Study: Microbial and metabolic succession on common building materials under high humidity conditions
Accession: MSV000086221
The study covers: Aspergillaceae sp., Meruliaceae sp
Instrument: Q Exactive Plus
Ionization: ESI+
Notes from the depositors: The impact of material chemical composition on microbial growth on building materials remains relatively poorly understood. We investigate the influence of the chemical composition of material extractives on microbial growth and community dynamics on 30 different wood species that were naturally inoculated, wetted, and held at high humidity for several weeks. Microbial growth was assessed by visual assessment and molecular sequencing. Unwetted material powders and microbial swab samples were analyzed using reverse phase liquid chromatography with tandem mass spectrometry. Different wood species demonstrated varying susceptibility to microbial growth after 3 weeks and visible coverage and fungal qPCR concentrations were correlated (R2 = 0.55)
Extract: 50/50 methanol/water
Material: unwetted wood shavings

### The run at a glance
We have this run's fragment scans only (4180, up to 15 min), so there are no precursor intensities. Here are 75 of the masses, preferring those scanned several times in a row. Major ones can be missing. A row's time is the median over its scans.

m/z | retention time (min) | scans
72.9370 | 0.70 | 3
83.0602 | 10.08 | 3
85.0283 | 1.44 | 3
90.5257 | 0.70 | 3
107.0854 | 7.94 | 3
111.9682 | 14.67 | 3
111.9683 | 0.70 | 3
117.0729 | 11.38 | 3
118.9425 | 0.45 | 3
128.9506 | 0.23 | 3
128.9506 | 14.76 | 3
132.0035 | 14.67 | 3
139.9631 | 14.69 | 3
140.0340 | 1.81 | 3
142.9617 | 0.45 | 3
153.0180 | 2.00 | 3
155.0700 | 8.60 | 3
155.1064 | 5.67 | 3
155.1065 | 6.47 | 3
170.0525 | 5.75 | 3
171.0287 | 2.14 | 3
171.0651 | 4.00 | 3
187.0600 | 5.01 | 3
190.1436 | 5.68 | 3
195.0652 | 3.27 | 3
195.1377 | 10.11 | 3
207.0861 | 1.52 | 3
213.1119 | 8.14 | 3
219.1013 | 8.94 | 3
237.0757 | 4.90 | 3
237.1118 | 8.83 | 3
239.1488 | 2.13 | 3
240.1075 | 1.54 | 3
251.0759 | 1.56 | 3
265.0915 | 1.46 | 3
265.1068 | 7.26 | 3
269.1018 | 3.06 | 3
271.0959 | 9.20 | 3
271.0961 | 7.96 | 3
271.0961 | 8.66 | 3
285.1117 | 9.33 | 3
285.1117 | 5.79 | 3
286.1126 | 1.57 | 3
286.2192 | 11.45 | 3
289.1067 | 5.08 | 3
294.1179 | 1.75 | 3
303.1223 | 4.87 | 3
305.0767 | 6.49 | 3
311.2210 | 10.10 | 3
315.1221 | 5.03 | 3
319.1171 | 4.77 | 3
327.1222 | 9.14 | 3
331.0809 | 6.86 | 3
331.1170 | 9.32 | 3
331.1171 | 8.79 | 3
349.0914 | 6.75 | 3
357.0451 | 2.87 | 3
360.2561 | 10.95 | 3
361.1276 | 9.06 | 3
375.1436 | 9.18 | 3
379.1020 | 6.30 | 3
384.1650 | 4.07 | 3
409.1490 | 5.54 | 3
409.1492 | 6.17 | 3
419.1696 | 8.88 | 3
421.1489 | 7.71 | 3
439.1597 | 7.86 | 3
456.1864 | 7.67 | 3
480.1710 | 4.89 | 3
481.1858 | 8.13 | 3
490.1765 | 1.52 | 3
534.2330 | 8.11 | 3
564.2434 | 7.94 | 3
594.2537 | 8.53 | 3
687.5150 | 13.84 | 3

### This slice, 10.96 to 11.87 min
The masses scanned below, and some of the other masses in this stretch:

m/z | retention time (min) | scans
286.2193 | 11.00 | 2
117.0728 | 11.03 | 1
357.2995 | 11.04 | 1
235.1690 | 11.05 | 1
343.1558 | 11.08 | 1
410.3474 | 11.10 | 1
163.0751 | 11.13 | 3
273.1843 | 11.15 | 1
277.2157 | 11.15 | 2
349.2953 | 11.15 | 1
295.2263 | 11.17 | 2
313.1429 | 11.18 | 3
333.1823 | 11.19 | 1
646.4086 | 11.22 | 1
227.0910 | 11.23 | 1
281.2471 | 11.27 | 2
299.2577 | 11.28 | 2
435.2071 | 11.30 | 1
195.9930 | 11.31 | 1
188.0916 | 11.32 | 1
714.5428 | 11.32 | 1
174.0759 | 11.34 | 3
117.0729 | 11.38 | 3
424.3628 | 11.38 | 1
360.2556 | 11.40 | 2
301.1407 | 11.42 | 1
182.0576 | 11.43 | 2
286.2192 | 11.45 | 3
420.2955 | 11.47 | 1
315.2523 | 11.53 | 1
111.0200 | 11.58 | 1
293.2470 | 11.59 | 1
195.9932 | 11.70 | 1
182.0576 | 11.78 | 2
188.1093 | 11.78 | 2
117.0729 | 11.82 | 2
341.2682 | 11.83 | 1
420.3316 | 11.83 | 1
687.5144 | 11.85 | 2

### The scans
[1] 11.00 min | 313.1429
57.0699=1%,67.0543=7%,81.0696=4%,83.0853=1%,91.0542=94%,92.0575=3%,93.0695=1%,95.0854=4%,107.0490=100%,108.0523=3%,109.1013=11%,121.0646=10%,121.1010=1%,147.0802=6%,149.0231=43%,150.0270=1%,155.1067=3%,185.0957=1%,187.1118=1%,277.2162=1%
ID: Ion C19H21O4+, likely [M+H]+ of C19H20O4; structure open. Confidence 0.98.
Assigned peaks:
  m/z 149.0231 C8H5O3+
  m/z 147.0802 C10H11O+
  m/z 121.0646 C8H9O+
  m/z 109.1013 C8H13+
  m/z 107.0490 C7H7O+
  m/z 91.0542 C7H7+
  m/z 81.0696 C6H9+
  m/z 67.0543 C5H7+

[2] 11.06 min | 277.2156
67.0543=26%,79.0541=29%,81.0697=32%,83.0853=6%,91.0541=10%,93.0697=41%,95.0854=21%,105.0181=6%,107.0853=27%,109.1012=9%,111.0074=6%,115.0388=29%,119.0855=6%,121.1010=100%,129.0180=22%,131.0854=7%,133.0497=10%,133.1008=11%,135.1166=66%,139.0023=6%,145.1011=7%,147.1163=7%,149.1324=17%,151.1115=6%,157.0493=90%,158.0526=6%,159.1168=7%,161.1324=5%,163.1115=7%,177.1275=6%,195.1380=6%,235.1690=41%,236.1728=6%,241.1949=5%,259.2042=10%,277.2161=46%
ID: Composition C18H29O2+; not identified further. Confidence 1.00.
Assigned peaks:
  m/z 277.2161 C18H29O2+ (precursor)
  m/z 259.2042 C18H27O+ (H2O lost)
  m/z 241.1949 C18H25+ (2 H2O lost)
  m/z 235.1690 C15H23O2+ (C3H6 lost)
  m/z 195.1380 C12H19O2+ (C6H10 lost)
  m/z 177.1275 C12H17O+
  m/z 163.1115 C11H15O+
  m/z 161.1324 C12H17+
  m/z 159.1168 C12H15+
  m/z 151.1115 C10H15O+
  m/z 149.1324 C11H17+
  m/z 147.1163 C11H15+
  m/z 145.1011 C11H13+
  m/z 135.1166 C10H15+
  m/z 133.1008 C10H13+
  m/z 131.0854 C10H11+
  m/z 121.1010 C9H13+
  m/z 119.0855 C9H11+
  m/z 109.1012 C8H13+
  m/z 107.0853 C8H11+
  m/z 95.0854 C7H11+
  m/z 93.0697 C7H9+
  m/z 91.0541 C7H7+
  m/z 83.0853 C6H11+
  m/z 81.0697 C6H9+
  m/z 79.0541 C6H7+
  m/z 67.0543 C5H7+

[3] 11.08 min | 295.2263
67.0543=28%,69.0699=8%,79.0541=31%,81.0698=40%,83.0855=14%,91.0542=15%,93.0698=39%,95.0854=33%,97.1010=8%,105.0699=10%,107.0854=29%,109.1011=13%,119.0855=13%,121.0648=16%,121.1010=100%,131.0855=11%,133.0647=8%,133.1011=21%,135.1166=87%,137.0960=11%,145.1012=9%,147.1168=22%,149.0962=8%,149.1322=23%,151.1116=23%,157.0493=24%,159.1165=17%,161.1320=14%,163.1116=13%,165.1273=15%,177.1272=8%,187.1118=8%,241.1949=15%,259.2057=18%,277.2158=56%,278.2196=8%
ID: Composition C18H31O3+; not identified further. Confidence 1.00.
Assigned peaks:
  m/z 277.2158 C18H29O2+ (H2O lost)
  m/z 259.2057 C18H27O+ (2 H2O lost)
  m/z 241.1949 C18H25+ (3 H2O lost)
  m/z 177.1272 C12H17O+
  m/z 165.1273 C11H17O+
  m/z 163.1116 C11H15O+
  m/z 161.1320 C12H17+
  m/z 159.1165 C12H15+
  m/z 151.1116 C10H15O+
  m/z 149.1322 C11H17+
  m/z 149.0962 C10H13O+
  m/z 147.1168 C11H15+
  m/z 145.1012 C11H13+
  m/z 137.0960 C9H13O+
  m/z 135.1166 C10H15+
  m/z 133.1011 C10H13+
  m/z 133.0647 C9H9O+
  m/z 131.0855 C10H11+
  m/z 121.1010 C9H13+
  m/z 121.0648 C8H9O+
  m/z 119.0855 C9H11+
  m/z 109.1011 C8H13+
  m/z 107.0854 C8H11+
  m/z 105.0699 C8H9+
  m/z 97.1010 C7H13+
  m/z 95.0854 C7H11+
  m/z 93.0698 C7H9+
  m/z 91.0542 C7H7+
  m/z 83.0855 C6H11+
  m/z 81.0698 C6H9+
  m/z 79.0541 C6H7+
  m/z 69.0699 C5H9+
  m/z 67.0543 C5H7+

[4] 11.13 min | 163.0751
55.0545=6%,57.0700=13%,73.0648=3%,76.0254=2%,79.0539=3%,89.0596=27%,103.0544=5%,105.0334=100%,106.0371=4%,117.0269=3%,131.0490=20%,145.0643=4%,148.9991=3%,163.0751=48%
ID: Composition C10H11O2+; not identified further. Confidence 1.00.
Assigned peaks:
  m/z 163.0751 C10H11O2+ (precursor)
  m/z 145.0643 C10H9O+ (H2O lost)
  m/z 131.0490 C9H7O+ (CH4O lost)
  m/z 105.0334 C7H5O+ (C3H6O lost)
  m/z 103.0544 C8H7+ (C2H4O2 lost)
  m/z 55.0545 C4H7+

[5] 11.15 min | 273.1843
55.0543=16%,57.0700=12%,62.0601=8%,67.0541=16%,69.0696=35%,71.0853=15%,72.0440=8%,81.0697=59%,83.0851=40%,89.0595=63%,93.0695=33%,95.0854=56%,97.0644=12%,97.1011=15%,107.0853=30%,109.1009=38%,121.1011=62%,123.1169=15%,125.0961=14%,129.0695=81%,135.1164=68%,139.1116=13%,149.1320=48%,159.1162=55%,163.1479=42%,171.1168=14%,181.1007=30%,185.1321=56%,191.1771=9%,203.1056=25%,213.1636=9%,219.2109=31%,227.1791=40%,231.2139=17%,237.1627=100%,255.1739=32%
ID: Composition C18H25O2+; not identified further. Confidence 0.99.
Assigned peaks:
  m/z 255.1739 C18H23O+ (H2O lost)
  m/z 237.1627 C18H21+ (2 H2O lost)
  m/z 227.1791 C17H23+ (CH2O2 lost)
  m/z 213.1636 C16H21+ (C2H4O2 lost)
  m/z 203.1056 C13H15O2+ (C5H10 lost)
  m/z 185.1321 C14H17+ (C4H8O2 lost)
  m/z 171.1168 C13H15+
  m/z 163.1479 C12H19+
  m/z 159.1162 C12H15+
  m/z 149.1320 C11H17+
  m/z 139.1116 C9H15O+
  m/z 135.1164 C10H15+
  m/z 129.0695 C10H9+
  m/z 125.0961 C8H13O+
  m/z 123.1169 C9H15+
  m/z 121.1011 C9H13+
  m/z 109.1009 C8H13+
  m/z 107.0853 C8H11+
  m/z 97.1011 C7H13+
  m/z 97.0644 C6H9O+
  m/z 95.0854 C7H11+
  m/z 93.0695 C7H9+
  m/z 83.0851 C6H11+
  m/z 81.0697 C6H9+
  m/z 71.0853 C5H11+
  m/z 69.0696 C5H9+
  m/z 67.0541 C5H7+
  m/z 57.0700 C4H9+
  m/z 55.0543 C4H7+

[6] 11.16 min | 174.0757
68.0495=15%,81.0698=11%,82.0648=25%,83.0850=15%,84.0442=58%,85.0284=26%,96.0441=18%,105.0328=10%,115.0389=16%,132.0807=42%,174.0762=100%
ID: Composition C7H12NO4+; not identified further. Confidence 1.00.
Assigned peaks:
  m/z 174.0762 C7H12NO4+ (precursor)
  m/z 115.0389 C5H7O3+ (C2H5NO lost)
  m/z 96.0441 C5H6NO+ (C2H6O3 lost)
  m/z 85.0284 C4H5O2+ (C3H7NO2 lost)
  m/z 84.0442 C4H6NO+ (C3H6O3 lost)
  m/z 83.0850 C6H11+ (CHNO4 lost)
  m/z 82.0648 C5H8N+ (C2H4O4 lost)
  m/z 81.0698 C6H9+ (CH3NO4 lost)
  m/z 68.0495 C4H6N+

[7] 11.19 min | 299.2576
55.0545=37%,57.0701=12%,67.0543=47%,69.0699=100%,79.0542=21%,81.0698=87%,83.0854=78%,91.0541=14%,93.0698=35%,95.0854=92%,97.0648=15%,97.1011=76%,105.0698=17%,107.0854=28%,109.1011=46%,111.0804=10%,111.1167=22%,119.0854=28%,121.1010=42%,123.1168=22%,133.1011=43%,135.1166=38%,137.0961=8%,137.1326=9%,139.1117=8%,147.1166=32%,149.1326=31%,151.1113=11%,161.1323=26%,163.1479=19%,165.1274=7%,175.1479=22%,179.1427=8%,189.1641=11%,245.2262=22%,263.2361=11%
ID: Composition C18H35O3+; not identified further. Confidence 1.00.
Assigned peaks:
  m/z 263.2361 C18H31O+ (2 H2O lost)
  m/z 245.2262 C18H29+ (3 H2O lost)
  m/z 163.1479 C12H19+
  m/z 161.1323 C12H17+
  m/z 151.1113 C10H15O+
  m/z 149.1326 C11H17+
  m/z 147.1166 C11H15+
  m/z 139.1117 C9H15O+
  m/z 137.1326 C10H17+
  m/z 137.0961 C9H13O+
  m/z 135.1166 C10H15+
  m/z 133.1011 C10H13+
  m/z 123.1168 C9H15+
  m/z 121.1010 C9H13+
  m/z 119.0854 C9H11+
  m/z 111.1167 C8H15+
  m/z 111.0804 C7H11O+
  m/z 109.1011 C8H13+
  m/z 107.0854 C8H11+
  m/z 105.0698 C8H9+
  m/z 97.1011 C7H13+
  m/z 97.0648 C6H9O+
  m/z 95.0854 C7H11+
  m/z 93.0698 C7H9+
  m/z 91.0541 C7H7+
  m/z 83.0854 C6H11+
  m/z 81.0698 C6H9+
  m/z 79.0542 C6H7+
  m/z 69.0699 C5H9+
  m/z 67.0543 C5H7+
  m/z 57.0701 C4H9+
  m/z 55.0545 C4H7+

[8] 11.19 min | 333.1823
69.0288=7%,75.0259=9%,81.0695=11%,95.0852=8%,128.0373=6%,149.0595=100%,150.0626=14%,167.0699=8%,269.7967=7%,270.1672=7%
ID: Ion formula probably C18H30KO3+. This ion alone may not settle the call. Confidence 0.54.
Assigned peaks:
  m/z 167.0699 C9H11O3+
  m/z 149.0595 C9H9O2+
  m/z 95.0852 C7H11+
  m/z 81.0695 C6H9+

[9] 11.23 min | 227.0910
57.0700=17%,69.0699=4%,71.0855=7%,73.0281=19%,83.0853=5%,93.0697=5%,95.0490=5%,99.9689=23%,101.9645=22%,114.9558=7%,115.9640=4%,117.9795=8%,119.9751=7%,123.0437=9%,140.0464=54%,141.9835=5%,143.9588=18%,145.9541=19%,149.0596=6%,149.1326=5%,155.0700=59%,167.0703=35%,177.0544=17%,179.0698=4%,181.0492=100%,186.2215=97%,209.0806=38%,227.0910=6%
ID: Ion C11H15O5+, likely [M+H]+ of C11H14O5; structure open. Confidence 0.99.
Assigned peaks:
  m/z 227.0910 C11H15O5+ (precursor)
  m/z 209.0806 C11H13O4+ (H2O lost)
  m/z 181.0492 C9H9O4+ (C2H6O lost)
  m/z 179.0698 C10H11O3+ (CH4O2 lost)
  m/z 177.0544 C10H9O3+
  m/z 167.0703 C9H11O3+ (C2H4O2 lost)
  m/z 155.0700 C8H11O3+ (C3H4O2 lost)
  m/z 149.0596 C9H9O2+ (C2H6O3 lost)
  m/z 140.0464 C7H8O3+•
  m/z 123.0437 C7H7O2+
  m/z 95.0490 C6H7O+
  m/z 93.0697 C7H9+
  m/z 83.0853 C6H11+
  m/z 73.0281 C3H5O2+
  m/z 71.0855 C5H11+
  m/z 57.0700 C4H9+
Ranked candidates for C11H14O5 [M+H]+:
  COc1cc(C(=O)CCO)cc(OC)c1O, p=34%
  3-hydroxy-1-(3-hydroxy-4,5-dimethoxyphenyl)propan-1-one, COc1cc(C(=O)CCO)cc(O)c1OC, p=7%
  not listed, p=59%

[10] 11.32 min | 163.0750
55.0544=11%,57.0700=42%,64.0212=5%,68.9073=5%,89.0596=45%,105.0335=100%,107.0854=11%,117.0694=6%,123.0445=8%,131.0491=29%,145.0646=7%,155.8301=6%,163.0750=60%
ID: Composition C10H11O2+; not identified further. Confidence 1.00.
Assigned peaks:
  m/z 163.0750 C10H11O2+ (precursor)
  m/z 145.0646 C10H9O+ (H2O lost)
  m/z 131.0491 C9H7O+ (CH4O lost)
  m/z 123.0445 C7H7O2+ (C3H4 lost)
  m/z 117.0694 C9H9+ (CH2O2 lost)
  m/z 107.0854 C8H11+ (C2O2 lost)
  m/z 105.0335 C7H5O+ (C3H6O lost)
  m/z 55.0544 C4H7+

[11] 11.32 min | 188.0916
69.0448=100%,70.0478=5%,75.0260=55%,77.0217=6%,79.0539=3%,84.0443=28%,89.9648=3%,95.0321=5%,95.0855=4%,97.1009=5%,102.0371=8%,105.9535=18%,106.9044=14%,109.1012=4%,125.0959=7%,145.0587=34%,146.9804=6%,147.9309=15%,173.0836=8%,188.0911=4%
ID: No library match. Formula: undetermined. By mass alone: 125.0959 C8H13O+, 84.0443 C4H6NO+, 69.0448 C3H5N2+.

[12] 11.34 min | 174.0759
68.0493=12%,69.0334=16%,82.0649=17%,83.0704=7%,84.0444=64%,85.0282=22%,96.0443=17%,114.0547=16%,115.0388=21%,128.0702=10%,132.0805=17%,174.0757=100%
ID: Composition C7H12NO4+; not identified further. Confidence 1.00.
Assigned peaks:
  m/z 174.0757 C7H12NO4+ (precursor)
  m/z 128.0702 C6H10NO2+ (CH2O2 lost)
  m/z 115.0388 C5H7O3+ (C2H5NO lost)
  m/z 114.0547 C5H8NO2+ (C2H4O2 lost)
  m/z 96.0443 C5H6NO+ (C2H6O3 lost)
  m/z 85.0282 C4H5O2+ (C3H7NO2 lost)
  m/z 84.0444 C4H6NO+ (C3H6O3 lost)
  m/z 82.0649 C5H8N+ (C2H4O4 lost)
  m/z 69.0334 C4H5O+
  m/z 68.0493 C4H6N+

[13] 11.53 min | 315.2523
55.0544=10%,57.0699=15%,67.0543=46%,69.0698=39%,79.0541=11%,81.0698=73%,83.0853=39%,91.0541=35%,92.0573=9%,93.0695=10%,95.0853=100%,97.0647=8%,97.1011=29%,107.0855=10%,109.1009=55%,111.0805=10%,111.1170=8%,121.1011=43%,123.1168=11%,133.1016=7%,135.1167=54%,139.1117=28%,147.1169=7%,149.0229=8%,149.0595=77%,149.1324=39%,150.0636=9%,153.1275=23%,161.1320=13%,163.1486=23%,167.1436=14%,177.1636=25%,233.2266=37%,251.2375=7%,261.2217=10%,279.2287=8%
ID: Ion C18H35O4+, likely [M+H]+ of C18H34O4; structure open. Confidence 0.72.
Assigned peaks:
  m/z 261.2217 C18H29O+ (3 H2O lost)
  m/z 251.2375 C17H31O+ (CH2O2 + H2O lost)
  m/z 233.2266 C17H29+
  m/z 167.1436 C11H19O+
  m/z 163.1486 C12H19+
  m/z 161.1320 C12H17+
  m/z 153.1275 C10H17O+
  m/z 149.1324 C11H17+
  m/z 147.1169 C11H15+
  m/z 139.1117 C9H15O+
  m/z 135.1167 C10H15+
  m/z 133.1016 C10H13+
  m/z 123.1168 C9H15+
  m/z 121.1011 C9H13+
  m/z 111.1170 C8H15+
  m/z 111.0805 C7H11O+
  m/z 109.1009 C8H13+
  m/z 107.0855 C8H11+
  m/z 97.1011 C7H13+
  m/z 97.0647 C6H9O+
  m/z 95.0853 C7H11+
  m/z 93.0695 C7H9+
  m/z 91.0541 C7H7+
  m/z 83.0853 C6H11+
  m/z 81.0698 C6H9+
  m/z 79.0541 C6H7+
  m/z 69.0698 C5H9+
  m/z 67.0543 C5H7+
  m/z 57.0699 C4H9+
  m/z 55.0544 C4H7+

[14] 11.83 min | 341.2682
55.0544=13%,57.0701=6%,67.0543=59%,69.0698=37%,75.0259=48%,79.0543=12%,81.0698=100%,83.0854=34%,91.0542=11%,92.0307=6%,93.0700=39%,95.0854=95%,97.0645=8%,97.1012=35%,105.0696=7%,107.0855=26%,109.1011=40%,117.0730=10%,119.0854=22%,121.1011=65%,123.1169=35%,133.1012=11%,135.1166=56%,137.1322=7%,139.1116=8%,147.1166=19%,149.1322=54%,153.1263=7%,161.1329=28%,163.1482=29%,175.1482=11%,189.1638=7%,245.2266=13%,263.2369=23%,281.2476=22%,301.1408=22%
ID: Composition C20H37O4+; not identified further. Confidence 1.00.
Assigned peaks:
  m/z 281.2476 C18H33O2+ (C2H4O2 lost)
  m/z 263.2369 C18H31O+ (C2H6O3 lost)
  m/z 245.2266 C18H29+
  m/z 175.1482 C13H19+
  m/z 163.1482 C12H19+
  m/z 161.1329 C12H17+
  m/z 153.1263 C10H17O+
  m/z 149.1322 C11H17+
  m/z 147.1166 C11H15+
  m/z 139.1116 C9H15O+
  m/z 137.1322 C10H17+
  m/z 135.1166 C10H15+
  m/z 133.1012 C10H13+
  m/z 123.1169 C9H15+
  m/z 121.1011 C9H13+
  m/z 119.0854 C9H11+
  m/z 109.1011 C8H13+
  m/z 107.0855 C8H11+
  m/z 105.0696 C8H9+
  m/z 97.1012 C7H13+
  m/z 97.0645 C6H9O+
  m/z 95.0854 C7H11+
  m/z 93.0700 C7H9+
  m/z 91.0542 C7H7+
  m/z 83.0854 C6H11+
  m/z 81.0698 C6H9+
  m/z 79.0543 C6H7+
  m/z 69.0698 C5H9+
  m/z 67.0543 C5H7+
  m/z 57.0701 C4H9+
  m/z 55.0544 C4H7+

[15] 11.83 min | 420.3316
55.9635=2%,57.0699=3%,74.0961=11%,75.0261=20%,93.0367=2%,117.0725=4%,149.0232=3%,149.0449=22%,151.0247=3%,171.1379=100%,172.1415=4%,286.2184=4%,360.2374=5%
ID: Ion C22H46NO6+, likely [M+NH4]+ of C22H42O6; structure open. Confidence 0.93.
Assigned peaks:
  m/z 171.1379 C10H19O2+
  m/z 149.0449 C5H9O5+
Ranked candidates for C22H42O6 [M+NH4]+:
  Triethylene glycol bis(2-ethylhexanoate), CCCCC(CC)C(=O)OCCOCCOCCOC(=O)C(CC)CCCC, p=22%
  2-[2-(2-octanoyloxyethoxy)ethoxy]ethyl octanoate, CCCCCCCC(=O)OCCOCCOCCOC(=O)CCCCCCC, p=4%
  not listed, p=74%

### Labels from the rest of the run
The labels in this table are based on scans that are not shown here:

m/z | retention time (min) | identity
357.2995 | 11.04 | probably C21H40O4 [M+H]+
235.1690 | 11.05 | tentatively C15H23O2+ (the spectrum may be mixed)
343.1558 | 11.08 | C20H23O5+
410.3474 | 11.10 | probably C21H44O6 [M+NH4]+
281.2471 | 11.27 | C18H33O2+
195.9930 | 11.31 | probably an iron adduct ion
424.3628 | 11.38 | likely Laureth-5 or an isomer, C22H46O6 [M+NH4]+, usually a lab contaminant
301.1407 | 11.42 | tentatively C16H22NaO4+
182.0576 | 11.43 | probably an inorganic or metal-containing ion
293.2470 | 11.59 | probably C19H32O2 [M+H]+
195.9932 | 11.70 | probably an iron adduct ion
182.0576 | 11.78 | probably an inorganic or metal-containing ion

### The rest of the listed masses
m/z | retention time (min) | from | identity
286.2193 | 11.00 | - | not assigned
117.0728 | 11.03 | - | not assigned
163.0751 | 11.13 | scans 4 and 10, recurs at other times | C10H11O2+ (perhaps background, or a peak's tail)
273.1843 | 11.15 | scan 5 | C18H25O2+
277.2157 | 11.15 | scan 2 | C18H29O2+
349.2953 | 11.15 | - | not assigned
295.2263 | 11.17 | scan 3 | C18H31O3+
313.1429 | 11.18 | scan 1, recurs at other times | probably C19H20O4 [M+H]+ (perhaps background, or a peak's tail)
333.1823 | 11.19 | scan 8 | tentatively C18H30KO3+
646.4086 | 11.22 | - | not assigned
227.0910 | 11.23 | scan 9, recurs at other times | probably C11H14O5 [M+H]+ (perhaps background, or a peak's tail)
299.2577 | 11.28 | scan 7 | C18H35O3+
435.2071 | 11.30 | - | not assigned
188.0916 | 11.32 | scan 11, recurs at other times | not assigned (perhaps background, or a peak's tail)
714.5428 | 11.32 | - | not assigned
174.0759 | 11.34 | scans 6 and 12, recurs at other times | C7H12NO4+ (perhaps background, or a peak's tail)
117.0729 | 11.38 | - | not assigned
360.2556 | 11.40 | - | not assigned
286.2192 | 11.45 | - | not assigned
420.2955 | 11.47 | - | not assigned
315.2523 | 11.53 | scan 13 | probably C18H34O4 [M+H]+
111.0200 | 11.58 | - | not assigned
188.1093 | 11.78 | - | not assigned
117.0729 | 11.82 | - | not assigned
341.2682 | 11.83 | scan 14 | C20H37O4+
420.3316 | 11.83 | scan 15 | probably C22H42O6 [M+NH4]+
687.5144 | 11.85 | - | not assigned